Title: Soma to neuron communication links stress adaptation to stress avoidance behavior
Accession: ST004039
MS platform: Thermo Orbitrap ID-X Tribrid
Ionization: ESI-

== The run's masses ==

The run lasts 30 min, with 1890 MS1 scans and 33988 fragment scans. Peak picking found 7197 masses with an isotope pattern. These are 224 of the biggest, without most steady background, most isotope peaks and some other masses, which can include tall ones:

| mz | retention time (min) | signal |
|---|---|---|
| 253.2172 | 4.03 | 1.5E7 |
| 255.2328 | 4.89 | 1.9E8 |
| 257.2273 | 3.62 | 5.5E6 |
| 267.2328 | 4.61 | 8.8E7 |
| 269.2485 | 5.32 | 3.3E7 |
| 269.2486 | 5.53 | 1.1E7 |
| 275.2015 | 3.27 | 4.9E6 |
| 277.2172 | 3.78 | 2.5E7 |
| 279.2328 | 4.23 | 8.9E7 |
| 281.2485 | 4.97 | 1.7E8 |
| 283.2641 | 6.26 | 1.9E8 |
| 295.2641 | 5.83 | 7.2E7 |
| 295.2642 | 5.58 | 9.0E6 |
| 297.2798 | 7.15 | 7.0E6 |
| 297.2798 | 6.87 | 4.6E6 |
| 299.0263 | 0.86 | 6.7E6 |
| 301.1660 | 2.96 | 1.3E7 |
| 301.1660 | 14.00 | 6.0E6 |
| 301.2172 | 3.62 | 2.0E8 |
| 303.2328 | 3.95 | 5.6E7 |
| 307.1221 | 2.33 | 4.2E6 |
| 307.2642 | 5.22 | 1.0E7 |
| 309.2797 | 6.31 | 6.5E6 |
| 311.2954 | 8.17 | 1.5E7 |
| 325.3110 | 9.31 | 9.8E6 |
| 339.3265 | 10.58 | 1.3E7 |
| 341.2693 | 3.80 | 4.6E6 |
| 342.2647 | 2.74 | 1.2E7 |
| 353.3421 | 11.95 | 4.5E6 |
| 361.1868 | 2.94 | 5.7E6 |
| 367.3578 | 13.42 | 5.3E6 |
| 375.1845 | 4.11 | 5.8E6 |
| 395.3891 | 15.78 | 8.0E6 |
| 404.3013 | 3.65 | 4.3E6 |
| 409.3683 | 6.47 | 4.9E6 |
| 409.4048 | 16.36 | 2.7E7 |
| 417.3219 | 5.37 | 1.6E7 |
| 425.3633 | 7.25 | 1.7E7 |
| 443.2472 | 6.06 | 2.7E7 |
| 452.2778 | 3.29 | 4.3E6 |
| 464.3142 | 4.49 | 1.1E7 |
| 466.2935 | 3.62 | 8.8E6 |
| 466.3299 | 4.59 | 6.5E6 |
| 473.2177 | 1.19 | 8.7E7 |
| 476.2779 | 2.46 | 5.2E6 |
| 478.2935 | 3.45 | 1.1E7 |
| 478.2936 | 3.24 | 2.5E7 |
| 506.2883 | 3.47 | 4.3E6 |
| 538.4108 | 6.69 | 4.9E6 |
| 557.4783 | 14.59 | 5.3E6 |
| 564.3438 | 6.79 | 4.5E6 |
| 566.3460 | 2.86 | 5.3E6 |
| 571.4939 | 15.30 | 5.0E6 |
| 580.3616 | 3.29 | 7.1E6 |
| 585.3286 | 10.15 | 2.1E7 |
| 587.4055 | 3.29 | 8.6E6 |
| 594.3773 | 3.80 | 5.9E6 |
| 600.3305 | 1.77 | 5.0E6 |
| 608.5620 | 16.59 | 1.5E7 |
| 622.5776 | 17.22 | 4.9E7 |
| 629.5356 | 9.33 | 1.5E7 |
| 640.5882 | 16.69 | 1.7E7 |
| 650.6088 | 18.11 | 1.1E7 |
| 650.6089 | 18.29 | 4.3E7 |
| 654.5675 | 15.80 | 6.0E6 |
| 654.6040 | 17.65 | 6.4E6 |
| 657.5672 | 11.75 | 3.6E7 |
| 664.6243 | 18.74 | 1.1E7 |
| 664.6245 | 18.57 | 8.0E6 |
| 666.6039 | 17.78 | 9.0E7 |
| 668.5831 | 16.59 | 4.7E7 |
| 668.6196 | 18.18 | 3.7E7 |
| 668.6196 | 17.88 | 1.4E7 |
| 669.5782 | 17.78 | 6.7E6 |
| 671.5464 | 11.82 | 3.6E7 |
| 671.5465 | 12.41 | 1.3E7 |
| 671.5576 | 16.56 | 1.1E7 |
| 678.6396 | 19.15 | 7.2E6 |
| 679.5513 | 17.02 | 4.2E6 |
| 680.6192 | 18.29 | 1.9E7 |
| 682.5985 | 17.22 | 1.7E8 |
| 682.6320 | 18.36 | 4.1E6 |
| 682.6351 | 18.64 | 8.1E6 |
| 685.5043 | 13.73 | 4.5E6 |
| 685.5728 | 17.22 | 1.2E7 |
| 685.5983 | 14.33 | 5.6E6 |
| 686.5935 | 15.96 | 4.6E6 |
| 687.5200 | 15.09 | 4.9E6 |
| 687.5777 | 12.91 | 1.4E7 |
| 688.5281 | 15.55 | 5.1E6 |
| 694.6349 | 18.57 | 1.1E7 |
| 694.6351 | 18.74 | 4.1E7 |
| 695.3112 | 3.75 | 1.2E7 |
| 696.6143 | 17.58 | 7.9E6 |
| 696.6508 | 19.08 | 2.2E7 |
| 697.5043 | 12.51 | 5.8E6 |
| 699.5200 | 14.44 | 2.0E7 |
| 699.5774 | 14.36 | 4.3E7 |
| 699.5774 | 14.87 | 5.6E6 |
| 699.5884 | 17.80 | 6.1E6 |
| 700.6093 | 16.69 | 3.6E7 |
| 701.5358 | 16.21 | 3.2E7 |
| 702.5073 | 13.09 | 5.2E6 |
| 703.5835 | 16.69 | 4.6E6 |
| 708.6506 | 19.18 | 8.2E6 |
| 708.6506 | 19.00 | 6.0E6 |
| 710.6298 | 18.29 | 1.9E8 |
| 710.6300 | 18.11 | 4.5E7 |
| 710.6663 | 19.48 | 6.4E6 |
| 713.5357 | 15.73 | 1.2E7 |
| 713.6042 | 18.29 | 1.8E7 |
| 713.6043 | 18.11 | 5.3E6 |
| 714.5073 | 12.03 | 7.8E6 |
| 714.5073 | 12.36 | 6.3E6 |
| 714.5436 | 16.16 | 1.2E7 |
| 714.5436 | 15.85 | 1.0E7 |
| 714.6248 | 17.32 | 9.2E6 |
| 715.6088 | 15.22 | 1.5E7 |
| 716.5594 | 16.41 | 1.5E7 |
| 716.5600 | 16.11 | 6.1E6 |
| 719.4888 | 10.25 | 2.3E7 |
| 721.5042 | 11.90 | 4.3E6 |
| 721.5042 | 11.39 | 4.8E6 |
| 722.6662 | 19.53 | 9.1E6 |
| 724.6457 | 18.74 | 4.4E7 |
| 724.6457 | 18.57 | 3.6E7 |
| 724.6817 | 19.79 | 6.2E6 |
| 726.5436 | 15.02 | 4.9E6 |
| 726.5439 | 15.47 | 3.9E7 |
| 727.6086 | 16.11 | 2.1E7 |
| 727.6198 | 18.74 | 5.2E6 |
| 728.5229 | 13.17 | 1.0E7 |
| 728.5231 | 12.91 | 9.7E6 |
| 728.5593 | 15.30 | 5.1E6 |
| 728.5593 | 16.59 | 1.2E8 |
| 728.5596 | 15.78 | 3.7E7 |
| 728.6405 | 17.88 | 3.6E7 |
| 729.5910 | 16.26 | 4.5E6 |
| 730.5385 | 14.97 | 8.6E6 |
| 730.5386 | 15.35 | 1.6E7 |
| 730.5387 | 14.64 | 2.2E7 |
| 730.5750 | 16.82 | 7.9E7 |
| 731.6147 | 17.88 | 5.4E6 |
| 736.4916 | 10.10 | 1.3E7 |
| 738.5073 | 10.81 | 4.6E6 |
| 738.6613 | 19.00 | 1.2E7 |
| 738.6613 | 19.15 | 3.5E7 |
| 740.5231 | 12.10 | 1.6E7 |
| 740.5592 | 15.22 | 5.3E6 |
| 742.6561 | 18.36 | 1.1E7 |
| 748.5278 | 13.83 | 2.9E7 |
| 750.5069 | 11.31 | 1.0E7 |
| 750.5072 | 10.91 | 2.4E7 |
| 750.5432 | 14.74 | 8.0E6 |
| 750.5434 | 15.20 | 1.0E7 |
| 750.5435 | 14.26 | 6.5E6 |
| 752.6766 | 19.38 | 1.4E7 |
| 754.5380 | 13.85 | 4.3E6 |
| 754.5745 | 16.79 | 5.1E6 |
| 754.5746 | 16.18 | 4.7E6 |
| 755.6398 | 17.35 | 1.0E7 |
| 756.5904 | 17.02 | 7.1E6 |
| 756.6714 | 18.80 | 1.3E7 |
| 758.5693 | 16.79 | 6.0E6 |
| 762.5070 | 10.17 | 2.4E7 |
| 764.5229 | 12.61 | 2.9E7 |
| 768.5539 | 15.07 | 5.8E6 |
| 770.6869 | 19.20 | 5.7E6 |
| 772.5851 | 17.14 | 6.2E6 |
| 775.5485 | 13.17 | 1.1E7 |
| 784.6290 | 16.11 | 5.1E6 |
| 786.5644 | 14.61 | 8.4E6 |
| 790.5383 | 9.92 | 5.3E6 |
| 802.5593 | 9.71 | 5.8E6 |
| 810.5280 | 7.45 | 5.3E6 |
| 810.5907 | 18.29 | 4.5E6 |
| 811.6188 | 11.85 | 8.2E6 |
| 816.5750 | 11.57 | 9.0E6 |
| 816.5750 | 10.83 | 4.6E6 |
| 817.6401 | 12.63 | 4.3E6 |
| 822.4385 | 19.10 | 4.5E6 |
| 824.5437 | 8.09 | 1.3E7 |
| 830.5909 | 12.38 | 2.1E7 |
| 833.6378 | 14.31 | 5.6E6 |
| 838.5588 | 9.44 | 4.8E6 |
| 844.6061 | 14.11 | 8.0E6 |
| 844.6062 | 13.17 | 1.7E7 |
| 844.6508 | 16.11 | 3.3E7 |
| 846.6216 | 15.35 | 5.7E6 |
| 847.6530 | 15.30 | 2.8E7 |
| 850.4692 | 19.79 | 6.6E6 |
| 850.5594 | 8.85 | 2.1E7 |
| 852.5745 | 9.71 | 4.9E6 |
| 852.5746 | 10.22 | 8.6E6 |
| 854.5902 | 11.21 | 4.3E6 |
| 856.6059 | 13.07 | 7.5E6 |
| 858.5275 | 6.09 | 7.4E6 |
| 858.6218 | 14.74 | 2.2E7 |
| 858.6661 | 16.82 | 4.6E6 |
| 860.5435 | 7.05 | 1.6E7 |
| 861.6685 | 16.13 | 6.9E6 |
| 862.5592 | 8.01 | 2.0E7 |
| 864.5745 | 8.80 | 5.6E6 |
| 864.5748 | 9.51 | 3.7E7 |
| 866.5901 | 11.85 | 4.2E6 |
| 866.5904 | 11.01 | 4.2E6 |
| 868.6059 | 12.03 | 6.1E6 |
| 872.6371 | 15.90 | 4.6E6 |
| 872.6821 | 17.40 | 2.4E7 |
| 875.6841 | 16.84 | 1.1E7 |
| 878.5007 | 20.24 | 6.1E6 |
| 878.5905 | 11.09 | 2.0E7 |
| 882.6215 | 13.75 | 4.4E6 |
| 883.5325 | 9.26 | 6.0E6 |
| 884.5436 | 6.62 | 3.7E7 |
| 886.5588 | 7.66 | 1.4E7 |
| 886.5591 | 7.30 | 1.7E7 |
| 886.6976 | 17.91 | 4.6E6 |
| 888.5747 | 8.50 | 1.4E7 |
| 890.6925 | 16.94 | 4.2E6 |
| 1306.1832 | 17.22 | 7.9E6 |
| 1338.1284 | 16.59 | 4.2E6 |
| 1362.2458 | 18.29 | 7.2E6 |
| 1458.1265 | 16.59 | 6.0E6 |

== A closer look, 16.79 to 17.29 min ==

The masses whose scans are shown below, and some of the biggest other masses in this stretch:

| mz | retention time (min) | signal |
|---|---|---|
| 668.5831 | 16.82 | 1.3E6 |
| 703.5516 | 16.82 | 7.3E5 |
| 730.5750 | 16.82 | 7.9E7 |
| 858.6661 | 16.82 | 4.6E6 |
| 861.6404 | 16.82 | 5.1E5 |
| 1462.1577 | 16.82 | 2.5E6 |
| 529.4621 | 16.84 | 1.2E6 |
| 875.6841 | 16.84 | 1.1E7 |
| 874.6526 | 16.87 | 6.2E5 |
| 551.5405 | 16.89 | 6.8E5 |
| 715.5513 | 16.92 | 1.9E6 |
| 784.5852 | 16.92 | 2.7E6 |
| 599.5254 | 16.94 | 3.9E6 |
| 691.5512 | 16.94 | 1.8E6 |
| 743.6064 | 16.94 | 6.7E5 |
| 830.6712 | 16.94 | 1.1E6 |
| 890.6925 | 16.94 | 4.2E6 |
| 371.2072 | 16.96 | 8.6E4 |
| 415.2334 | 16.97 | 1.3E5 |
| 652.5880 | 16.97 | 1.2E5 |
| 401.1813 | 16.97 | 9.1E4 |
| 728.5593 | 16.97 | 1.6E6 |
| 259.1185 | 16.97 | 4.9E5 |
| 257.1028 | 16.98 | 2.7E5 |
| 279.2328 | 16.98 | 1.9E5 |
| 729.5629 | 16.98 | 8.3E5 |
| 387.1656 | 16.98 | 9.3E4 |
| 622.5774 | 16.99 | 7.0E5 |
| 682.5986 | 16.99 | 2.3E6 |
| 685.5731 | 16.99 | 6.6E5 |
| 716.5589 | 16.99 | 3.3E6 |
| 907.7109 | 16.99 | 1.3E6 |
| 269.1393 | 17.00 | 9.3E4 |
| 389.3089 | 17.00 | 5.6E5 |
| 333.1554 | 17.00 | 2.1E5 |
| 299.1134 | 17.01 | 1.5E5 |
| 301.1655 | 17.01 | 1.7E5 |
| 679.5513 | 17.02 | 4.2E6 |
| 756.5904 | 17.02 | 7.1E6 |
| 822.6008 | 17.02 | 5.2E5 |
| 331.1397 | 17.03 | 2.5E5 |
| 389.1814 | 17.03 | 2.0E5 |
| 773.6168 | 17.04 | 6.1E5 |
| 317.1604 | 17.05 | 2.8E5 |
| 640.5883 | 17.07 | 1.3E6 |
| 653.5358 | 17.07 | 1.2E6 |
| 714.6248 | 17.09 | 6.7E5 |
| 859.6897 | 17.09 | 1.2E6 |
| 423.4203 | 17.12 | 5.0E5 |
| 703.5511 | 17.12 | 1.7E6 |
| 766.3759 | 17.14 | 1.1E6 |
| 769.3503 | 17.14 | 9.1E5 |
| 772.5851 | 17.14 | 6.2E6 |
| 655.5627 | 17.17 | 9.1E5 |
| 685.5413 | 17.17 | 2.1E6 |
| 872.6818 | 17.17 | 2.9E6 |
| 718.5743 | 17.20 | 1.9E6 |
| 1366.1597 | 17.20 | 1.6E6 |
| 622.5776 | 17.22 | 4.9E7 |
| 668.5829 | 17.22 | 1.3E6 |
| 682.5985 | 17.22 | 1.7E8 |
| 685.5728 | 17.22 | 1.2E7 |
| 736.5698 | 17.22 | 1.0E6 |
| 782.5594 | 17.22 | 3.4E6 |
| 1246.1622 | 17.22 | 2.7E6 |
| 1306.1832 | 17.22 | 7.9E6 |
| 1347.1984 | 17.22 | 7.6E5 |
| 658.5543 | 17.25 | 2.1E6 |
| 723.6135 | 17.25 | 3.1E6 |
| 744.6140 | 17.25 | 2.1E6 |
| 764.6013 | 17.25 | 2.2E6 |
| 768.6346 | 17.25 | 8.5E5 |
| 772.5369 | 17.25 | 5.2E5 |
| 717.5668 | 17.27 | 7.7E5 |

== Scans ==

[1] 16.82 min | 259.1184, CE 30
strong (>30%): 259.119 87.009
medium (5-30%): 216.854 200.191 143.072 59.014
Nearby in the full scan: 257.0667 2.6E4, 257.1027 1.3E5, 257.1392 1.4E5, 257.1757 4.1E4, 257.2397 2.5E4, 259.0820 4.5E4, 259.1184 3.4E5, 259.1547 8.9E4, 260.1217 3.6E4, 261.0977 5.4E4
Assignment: The ion is C12H19O6-.
Annotated peaks: 59.014 C2H3O2-; 87.009 C3H3O3-; 143.072 C7H11O3-; 259.119 precursor

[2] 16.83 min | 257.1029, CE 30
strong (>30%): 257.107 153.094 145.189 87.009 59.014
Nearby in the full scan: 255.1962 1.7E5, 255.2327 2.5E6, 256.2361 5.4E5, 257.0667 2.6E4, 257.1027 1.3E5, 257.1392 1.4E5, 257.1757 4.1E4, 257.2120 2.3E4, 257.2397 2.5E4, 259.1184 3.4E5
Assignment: Best ion formula, uncertain: C12H17O6-. The spectrum may be mixed.
Annotated peaks: 59.014 C2H3O2-; 87.009 C3H3O3-

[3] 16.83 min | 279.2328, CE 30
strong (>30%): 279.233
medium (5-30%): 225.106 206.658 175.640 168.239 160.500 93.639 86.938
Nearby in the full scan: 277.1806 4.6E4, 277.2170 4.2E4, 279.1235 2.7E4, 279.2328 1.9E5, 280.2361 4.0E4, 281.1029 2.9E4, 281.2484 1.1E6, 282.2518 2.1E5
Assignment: Best ion formula, uncertain: C18H31O2-. This scan alone may not settle the call.

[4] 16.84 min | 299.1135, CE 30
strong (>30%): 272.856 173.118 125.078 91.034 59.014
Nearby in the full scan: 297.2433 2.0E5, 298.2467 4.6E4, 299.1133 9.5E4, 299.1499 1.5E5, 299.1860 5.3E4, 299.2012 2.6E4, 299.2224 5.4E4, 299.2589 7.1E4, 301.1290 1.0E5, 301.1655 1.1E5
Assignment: Best ion formula, uncertain: C14H19O7-. This scan alone may not settle the call. The spectrum may be mixed.

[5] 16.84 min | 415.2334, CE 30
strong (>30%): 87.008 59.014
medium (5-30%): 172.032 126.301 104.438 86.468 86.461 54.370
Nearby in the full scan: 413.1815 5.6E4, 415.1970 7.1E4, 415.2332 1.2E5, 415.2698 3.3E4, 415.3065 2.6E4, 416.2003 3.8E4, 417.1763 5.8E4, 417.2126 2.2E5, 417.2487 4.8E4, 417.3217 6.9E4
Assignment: The ion is C21H35O8-. The spectrum may be mixed.
Annotated peaks: 59.014 C2H3O2-; 87.008 C3H3O3-

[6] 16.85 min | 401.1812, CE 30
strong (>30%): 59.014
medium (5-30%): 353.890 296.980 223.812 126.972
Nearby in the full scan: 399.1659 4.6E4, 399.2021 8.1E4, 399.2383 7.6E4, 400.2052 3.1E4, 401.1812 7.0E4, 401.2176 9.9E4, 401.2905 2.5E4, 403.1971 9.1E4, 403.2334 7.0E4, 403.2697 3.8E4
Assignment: Best ion formula, uncertain: C19H29O9-. The spectrum may be mixed.
Annotated peaks: 59.014 C2H3O2-

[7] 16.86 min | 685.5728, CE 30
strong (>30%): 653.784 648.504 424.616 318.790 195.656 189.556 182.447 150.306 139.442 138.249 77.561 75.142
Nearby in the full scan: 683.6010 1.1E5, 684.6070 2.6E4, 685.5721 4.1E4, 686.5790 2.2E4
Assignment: Likely inorganic or metal-containing ion. This scan alone may not settle the call.

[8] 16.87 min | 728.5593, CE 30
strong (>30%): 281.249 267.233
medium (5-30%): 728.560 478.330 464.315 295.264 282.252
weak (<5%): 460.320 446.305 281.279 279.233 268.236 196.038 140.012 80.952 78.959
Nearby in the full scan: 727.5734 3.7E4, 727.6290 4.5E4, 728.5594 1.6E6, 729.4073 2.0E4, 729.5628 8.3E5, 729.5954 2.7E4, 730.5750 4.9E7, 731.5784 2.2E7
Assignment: The ion is C41H79NO7P-.
Annotated peaks: 267.233 C17H31O2-; 281.249 C18H33O2-; 295.264 C19H35O2-; 464.315 C23H47NO6P-; 478.330 C24H49NO6P-; 728.560 precursor

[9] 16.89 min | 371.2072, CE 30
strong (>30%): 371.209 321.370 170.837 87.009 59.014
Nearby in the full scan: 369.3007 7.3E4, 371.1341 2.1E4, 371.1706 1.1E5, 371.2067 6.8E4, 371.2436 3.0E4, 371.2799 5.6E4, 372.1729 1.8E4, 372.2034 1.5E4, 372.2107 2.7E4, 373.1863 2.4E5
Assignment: The ion is C19H31O7-.
Annotated peaks: 59.014 C2H3O2-; 87.009 C3H3O3-; 371.209 precursor

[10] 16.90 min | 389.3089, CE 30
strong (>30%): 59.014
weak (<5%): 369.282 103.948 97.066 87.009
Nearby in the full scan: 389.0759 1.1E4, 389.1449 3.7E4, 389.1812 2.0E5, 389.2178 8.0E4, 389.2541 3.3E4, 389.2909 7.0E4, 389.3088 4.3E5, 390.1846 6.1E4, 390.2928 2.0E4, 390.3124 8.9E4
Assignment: Candidate ion formulas, none certain: C22H45O3S-, score 0.54. Top candidate: [M-H]- of C22H46O3S. Assuming C22H45O3S-: fragments: 87.009 C3H3O3-, 59.014 C2H3O2-. The spectrum may be mixed.

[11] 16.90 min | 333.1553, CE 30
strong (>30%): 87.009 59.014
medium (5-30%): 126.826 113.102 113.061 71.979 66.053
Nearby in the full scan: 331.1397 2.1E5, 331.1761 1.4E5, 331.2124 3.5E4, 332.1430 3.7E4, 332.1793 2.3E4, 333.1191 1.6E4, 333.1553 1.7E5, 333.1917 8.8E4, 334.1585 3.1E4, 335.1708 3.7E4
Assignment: Best ion formula, uncertain: C15H25O8-.
Annotated peaks: 59.014 C2H3O2-; 87.009 C3H3O3-; 113.061 C6H9O2-

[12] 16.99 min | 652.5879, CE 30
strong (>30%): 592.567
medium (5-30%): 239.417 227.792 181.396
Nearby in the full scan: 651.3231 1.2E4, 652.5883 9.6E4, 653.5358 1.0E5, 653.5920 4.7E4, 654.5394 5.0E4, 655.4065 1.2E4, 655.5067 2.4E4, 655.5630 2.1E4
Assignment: Best ion formula, uncertain: C40H78NO5-. This scan alone may not settle the call.
Annotated peaks: 592.567 C38H74NO3- (C2H4O2 lost)

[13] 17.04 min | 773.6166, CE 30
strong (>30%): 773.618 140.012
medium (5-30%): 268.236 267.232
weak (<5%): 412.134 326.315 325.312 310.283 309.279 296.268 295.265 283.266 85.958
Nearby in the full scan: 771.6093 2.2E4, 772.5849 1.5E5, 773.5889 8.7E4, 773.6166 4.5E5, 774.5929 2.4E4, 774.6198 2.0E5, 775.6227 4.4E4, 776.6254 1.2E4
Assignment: C43H86N2O7P-; most likely C43H87N2O7P as [M-H]-. No structure assigned. Likely class: Organic phosphoric acids and derivatives.
Annotated peaks: 140.012 C2H7NO4P-; 773.618 precursor

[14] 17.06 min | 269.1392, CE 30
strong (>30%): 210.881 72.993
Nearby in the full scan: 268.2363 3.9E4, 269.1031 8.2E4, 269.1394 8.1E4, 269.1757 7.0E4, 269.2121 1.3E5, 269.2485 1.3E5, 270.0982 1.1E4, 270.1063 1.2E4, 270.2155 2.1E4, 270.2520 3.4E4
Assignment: The ion is C14H21O5-. This scan alone may not settle the call. The spectrum may be mixed.
Annotated peaks: 72.993 C2HO3-

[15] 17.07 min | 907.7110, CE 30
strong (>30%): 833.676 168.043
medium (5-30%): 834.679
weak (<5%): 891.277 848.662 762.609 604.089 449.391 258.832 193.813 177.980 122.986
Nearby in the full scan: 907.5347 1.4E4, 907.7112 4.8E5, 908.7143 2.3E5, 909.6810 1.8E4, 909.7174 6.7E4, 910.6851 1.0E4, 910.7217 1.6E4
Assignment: The ion is C49H100N2O10P-.
Annotated peaks: 168.043 C4H11NO4P-; 833.676 C46H94N2O8P- (C3H6O2 lost)

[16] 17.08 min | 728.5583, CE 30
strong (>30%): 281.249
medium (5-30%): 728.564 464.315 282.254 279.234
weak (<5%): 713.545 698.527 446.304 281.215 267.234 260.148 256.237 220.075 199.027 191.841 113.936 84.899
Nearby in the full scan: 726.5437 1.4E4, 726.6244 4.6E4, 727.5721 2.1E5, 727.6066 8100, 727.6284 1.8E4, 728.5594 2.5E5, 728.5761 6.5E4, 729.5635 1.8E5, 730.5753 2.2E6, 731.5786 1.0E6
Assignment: C41H79NO7P-; most likely C41H80NO7P as [M-H]-. No structure assigned.
Annotated peaks: 279.234 C18H31O2-; 281.249 C18H33O2-; 464.315 C23H47NO6P-; 728.564 precursor

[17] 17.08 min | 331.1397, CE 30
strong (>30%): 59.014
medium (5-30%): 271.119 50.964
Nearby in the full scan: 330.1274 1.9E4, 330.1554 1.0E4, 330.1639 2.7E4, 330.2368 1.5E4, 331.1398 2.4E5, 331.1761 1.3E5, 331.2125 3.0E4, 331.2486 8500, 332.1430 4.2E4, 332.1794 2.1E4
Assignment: The ion is C15H23O8-.
Annotated peaks: 59.014 C2H3O2-; 271.119 C13H19O6- (C2H4O2 lost)

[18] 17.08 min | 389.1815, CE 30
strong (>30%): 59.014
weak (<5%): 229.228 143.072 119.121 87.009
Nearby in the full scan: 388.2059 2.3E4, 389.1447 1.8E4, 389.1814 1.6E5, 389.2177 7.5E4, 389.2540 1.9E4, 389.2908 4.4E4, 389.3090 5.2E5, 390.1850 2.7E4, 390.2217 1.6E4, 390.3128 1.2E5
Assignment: The ion is C18H29O9-.
Annotated peaks: 59.014 C2H3O2-

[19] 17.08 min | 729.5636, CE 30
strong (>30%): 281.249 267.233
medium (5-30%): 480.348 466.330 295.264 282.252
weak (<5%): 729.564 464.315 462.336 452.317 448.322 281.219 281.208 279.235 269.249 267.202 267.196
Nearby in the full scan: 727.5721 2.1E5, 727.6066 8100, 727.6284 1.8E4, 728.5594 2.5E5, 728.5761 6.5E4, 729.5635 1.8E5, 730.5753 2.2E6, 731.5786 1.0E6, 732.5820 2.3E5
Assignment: Probably PE O-36:2, C41H80NO7P, as [M-H]-. What was isolated is the M+1 isotope of that ion.

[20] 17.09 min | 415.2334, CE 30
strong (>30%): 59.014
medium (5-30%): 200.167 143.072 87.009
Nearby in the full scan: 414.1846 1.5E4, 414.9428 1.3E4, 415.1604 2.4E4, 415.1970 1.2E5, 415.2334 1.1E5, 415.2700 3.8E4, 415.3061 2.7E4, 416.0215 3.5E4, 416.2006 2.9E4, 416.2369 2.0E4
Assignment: The ion is C21H35O8-.
Annotated peaks: 59.014 C2H3O2-; 87.009 C3H3O3-; 143.072 C7H11O3-

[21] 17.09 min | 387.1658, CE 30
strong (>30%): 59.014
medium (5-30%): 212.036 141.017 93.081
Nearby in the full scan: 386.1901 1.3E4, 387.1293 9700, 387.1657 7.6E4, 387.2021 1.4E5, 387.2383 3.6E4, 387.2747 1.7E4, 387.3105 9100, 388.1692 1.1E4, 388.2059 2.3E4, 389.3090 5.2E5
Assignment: Best ion formula, uncertain: C18H27O9-. The spectrum may be mixed.
Annotated peaks: 59.014 C2H3O2-

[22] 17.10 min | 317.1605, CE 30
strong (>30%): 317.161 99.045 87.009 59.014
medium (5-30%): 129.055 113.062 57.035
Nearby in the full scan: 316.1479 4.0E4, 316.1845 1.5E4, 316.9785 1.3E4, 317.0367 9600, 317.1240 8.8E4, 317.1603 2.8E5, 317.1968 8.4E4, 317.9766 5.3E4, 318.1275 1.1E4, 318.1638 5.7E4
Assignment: The ion is C15H25O7-.
Annotated peaks: 57.035 C3H5O-; 59.014 C2H3O2-; 87.009 C3H3O3-; 99.045 C5H7O2-; 113.062 C6H9O2-; 129.055 C6H9O3-; 317.161 precursor

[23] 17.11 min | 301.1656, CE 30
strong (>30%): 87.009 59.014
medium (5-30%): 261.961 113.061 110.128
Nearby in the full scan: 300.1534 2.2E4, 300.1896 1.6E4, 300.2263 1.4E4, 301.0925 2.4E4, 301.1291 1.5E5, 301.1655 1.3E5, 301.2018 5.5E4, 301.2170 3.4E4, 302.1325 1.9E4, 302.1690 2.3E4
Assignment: The ion is C15H25O6-.
Annotated peaks: 59.014 C2H3O2-; 87.009 C3H3O3-; 113.061 C6H9O2-

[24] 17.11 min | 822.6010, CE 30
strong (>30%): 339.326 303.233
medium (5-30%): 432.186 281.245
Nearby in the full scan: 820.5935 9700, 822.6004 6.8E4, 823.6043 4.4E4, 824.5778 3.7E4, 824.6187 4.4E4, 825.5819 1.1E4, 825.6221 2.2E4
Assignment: C47H85NO8P-; most likely C47H86NO8P as [M-H]-. No structure assigned. Likely class: Glycerophospholipids.
Annotated peaks: 303.233 C20H31O2-; 339.326 C22H43O2-

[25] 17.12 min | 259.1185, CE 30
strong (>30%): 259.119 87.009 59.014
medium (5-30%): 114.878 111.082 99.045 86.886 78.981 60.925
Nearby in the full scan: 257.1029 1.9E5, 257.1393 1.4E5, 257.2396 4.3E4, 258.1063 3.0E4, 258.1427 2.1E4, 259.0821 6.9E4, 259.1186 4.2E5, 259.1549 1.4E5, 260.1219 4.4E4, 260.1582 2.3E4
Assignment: The ion is C12H19O6-.
Annotated peaks: 59.014 C2H3O2-; 87.009 C3H3O3-; 99.045 C5H7O2-; 111.082 C7H11O-; 259.119 precursor

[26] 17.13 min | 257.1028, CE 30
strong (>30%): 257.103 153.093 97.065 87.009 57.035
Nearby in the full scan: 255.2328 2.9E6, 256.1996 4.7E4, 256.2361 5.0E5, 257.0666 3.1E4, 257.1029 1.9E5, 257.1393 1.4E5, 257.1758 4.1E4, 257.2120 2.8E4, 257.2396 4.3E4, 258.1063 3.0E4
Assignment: The ion is C12H17O6-.
Chance of each structure for C12H18O6 [M-H]-: 9% 2,7-diacetyloctanedioic acid, CC(=O)C(CCCCC(C(C)=O)C(=O)O)C(=O)O; 5% 2,6-diacetyl-3-methylheptanedioic acid, CC(=O)C(CCC(C)C(C(C)=O)C(=O)O)C(=O)O; 86% none of these
Annotated peaks: 57.035 C3H5O-; 87.009 C3H3O3-; 97.065 C6H9O-; 153.093 C9H13O2-; 257.103 precursor

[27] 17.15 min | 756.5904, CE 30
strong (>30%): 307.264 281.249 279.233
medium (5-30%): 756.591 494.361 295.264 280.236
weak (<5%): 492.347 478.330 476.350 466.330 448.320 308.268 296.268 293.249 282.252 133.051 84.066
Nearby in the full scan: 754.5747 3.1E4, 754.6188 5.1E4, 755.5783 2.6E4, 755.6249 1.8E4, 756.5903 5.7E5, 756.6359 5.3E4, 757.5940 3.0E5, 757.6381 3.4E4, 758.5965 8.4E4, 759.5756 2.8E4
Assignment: C43H83NO7P-; most likely C43H84NO7P as [M-H]-. No structure assigned. Likely class: Glycerophospholipids.
Annotated peaks: 279.233 C18H31O2-; 281.249 C18H33O2-; 293.249 C19H33O2-; 295.264 C19H35O2-; 307.264 C20H35O2-; 466.330 C23H49NO6P-; 476.350 C25H51NO5P-; 494.361 C25H53NO6P-; 756.591 precursor

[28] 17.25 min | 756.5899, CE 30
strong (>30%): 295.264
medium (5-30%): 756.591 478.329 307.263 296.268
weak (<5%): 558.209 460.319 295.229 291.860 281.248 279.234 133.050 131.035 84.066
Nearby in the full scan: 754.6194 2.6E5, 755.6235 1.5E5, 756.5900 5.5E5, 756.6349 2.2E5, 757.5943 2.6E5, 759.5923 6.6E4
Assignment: The ion is C43H83NO7P-. Likely class: Glycerophospholipids.
Annotated peaks: 133.050 C5H9O4-; 295.264 C19H35O2-; 460.319 C24H47NO5P-; 756.591 precursor

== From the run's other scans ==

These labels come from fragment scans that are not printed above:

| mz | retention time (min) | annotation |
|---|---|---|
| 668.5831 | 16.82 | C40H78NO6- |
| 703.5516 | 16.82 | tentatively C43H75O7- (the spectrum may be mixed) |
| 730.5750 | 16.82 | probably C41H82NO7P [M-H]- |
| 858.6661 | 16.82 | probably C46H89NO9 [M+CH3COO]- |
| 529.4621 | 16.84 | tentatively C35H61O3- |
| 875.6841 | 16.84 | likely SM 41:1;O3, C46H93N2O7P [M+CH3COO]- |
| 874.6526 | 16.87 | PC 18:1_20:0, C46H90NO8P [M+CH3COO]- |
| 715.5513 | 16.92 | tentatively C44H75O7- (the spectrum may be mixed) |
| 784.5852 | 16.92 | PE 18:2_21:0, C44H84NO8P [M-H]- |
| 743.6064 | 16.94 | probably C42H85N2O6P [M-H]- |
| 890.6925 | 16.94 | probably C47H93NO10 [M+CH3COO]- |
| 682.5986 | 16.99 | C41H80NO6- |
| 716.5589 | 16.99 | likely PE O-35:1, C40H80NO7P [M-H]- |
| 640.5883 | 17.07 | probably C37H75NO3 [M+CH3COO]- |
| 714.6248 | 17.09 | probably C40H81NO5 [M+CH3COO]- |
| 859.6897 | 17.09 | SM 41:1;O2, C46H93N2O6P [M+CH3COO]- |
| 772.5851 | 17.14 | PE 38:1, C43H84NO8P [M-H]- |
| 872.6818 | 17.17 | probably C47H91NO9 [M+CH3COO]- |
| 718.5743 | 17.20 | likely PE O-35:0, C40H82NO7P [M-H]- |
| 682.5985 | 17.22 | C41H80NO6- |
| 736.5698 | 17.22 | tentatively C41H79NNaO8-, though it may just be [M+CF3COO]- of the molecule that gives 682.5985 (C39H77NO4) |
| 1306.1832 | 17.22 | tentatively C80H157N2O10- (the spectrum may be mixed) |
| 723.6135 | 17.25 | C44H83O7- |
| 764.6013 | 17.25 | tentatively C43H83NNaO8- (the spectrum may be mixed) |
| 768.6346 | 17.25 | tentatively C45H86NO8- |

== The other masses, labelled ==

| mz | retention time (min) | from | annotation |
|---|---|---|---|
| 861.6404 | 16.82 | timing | probably [M+NO3]- of the molecule that gives 858.6661 (C46H89NO9) |
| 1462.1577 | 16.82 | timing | probably [2M-H]- of the molecule that gives 730.5750 (C41H82NO7P) |
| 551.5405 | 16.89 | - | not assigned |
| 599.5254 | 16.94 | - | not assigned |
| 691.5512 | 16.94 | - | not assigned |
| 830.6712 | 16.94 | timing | probably [M-H]- of the molecule that gives 890.6925 (C47H93NO10) |
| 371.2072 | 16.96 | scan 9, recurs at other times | C19H31O7- (perhaps background, or a peak's tail) |
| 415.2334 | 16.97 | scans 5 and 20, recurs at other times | C21H35O8- (the spectrum may be mixed) (perhaps background, or a peak's tail) |
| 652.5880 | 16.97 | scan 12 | tentatively C40H78NO5- |
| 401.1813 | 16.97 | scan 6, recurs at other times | tentatively C19H29O9- (the spectrum may be mixed) (perhaps background, or a peak's tail) |
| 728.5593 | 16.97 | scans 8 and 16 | probably C41H80NO7P [M-H]- |
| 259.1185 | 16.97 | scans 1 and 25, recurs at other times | C12H19O6- (perhaps background, or a peak's tail) |
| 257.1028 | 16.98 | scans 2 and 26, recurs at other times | tentatively C12H17O6- (the spectrum may be mixed) (perhaps background, or a peak's tail) |
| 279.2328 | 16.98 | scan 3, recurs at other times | tentatively C18H31O2- (perhaps background, or a peak's tail) |
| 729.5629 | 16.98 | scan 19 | perhaps an isotope peak of C41H79NO7P- |
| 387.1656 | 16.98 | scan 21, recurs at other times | tentatively C18H27O9- (the spectrum may be mixed) (perhaps background, or a peak's tail) |
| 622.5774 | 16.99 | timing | probably [M-H]- of the molecule that gives 682.5986 (C39H77NO4) |
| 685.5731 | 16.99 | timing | probably [M+NO3]- of the molecule that gives 682.5986 (C39H77NO4) |
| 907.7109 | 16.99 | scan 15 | C49H100N2O10P- |
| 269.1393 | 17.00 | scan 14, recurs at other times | probably C14H21O5- (the spectrum may be mixed) (perhaps background, or a peak's tail) |
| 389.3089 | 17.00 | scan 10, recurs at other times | not assigned (perhaps background, or a peak's tail) |
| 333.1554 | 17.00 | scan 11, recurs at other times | tentatively C15H25O8- (perhaps background, or a peak's tail) |
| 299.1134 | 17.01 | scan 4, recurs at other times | tentatively C14H19O7- (the spectrum may be mixed) (perhaps background, or a peak's tail) |
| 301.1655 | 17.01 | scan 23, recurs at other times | C15H25O6- (perhaps background, or a peak's tail) |
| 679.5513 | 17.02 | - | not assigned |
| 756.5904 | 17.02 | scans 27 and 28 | probably C43H84NO7P [M-H]- |
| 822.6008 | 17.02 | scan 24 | probably C47H86NO8P [M-H]- |
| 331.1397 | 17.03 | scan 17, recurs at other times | C15H23O8- (perhaps background, or a peak's tail) |
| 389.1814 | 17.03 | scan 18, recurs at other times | C18H29O9- (perhaps background, or a peak's tail) |
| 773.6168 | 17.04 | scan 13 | probably C43H87N2O7P [M-H]- |
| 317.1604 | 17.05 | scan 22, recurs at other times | C15H25O7- (perhaps background, or a peak's tail) |
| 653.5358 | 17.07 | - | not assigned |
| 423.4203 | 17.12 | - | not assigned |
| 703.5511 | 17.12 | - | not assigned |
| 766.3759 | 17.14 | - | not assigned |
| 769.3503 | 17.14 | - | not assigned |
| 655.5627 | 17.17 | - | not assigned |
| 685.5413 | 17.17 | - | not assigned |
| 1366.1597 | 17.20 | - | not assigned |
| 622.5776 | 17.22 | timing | probably [M-H]- of the molecule that gives 682.5985 (C39H77NO4) |
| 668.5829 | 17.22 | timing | probably [M+HCOO]- of the molecule that gives 682.5985 (C39H77NO4) |
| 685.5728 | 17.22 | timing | probably [M+NO3]- of the molecule that gives 682.5985 (C39H77NO4) |
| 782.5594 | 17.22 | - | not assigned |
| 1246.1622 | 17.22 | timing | probably [2M-H]- of the molecule that gives 682.5985 (C39H77NO4) |
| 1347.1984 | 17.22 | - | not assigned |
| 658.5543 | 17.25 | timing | probably [M+Cl]- of the molecule that gives 682.5985 (C39H77NO4) |
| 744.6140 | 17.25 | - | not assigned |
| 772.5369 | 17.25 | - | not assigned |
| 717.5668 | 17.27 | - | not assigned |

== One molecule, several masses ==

- At 16.82 min, 2 masses probably come from one molecule, C41H82NO7P: 730.5750 [M-H]- and 1462.1577 [2M-H]-.
- At 16.82 min, 2 masses probably come from one molecule, C46H89NO9: 858.6661 [M+CH3COO]- and 861.6404 [M+NO3]-.
- At 16.94 min, 2 masses probably come from one molecule, C47H93NO10: 890.6925 [M+CH3COO]- and 830.6712 [M-H]-.
- At 16.99 min, 3 masses probably come from one molecule, C39H77NO4: 682.5986 [M+CH3COO]-, 622.5774 [M-H]- and 685.5731 [M+NO3]-.
- At 17.22 min, 6 masses probably come from one molecule, C39H77NO4: 682.5985 [M+CH3COO]-, 622.5776 [M-H]-, 668.5829 [M+HCOO]-, 658.5543 [M+Cl]-, 685.5728 [M+NO3]- and 1246.1622 [2M-H]-.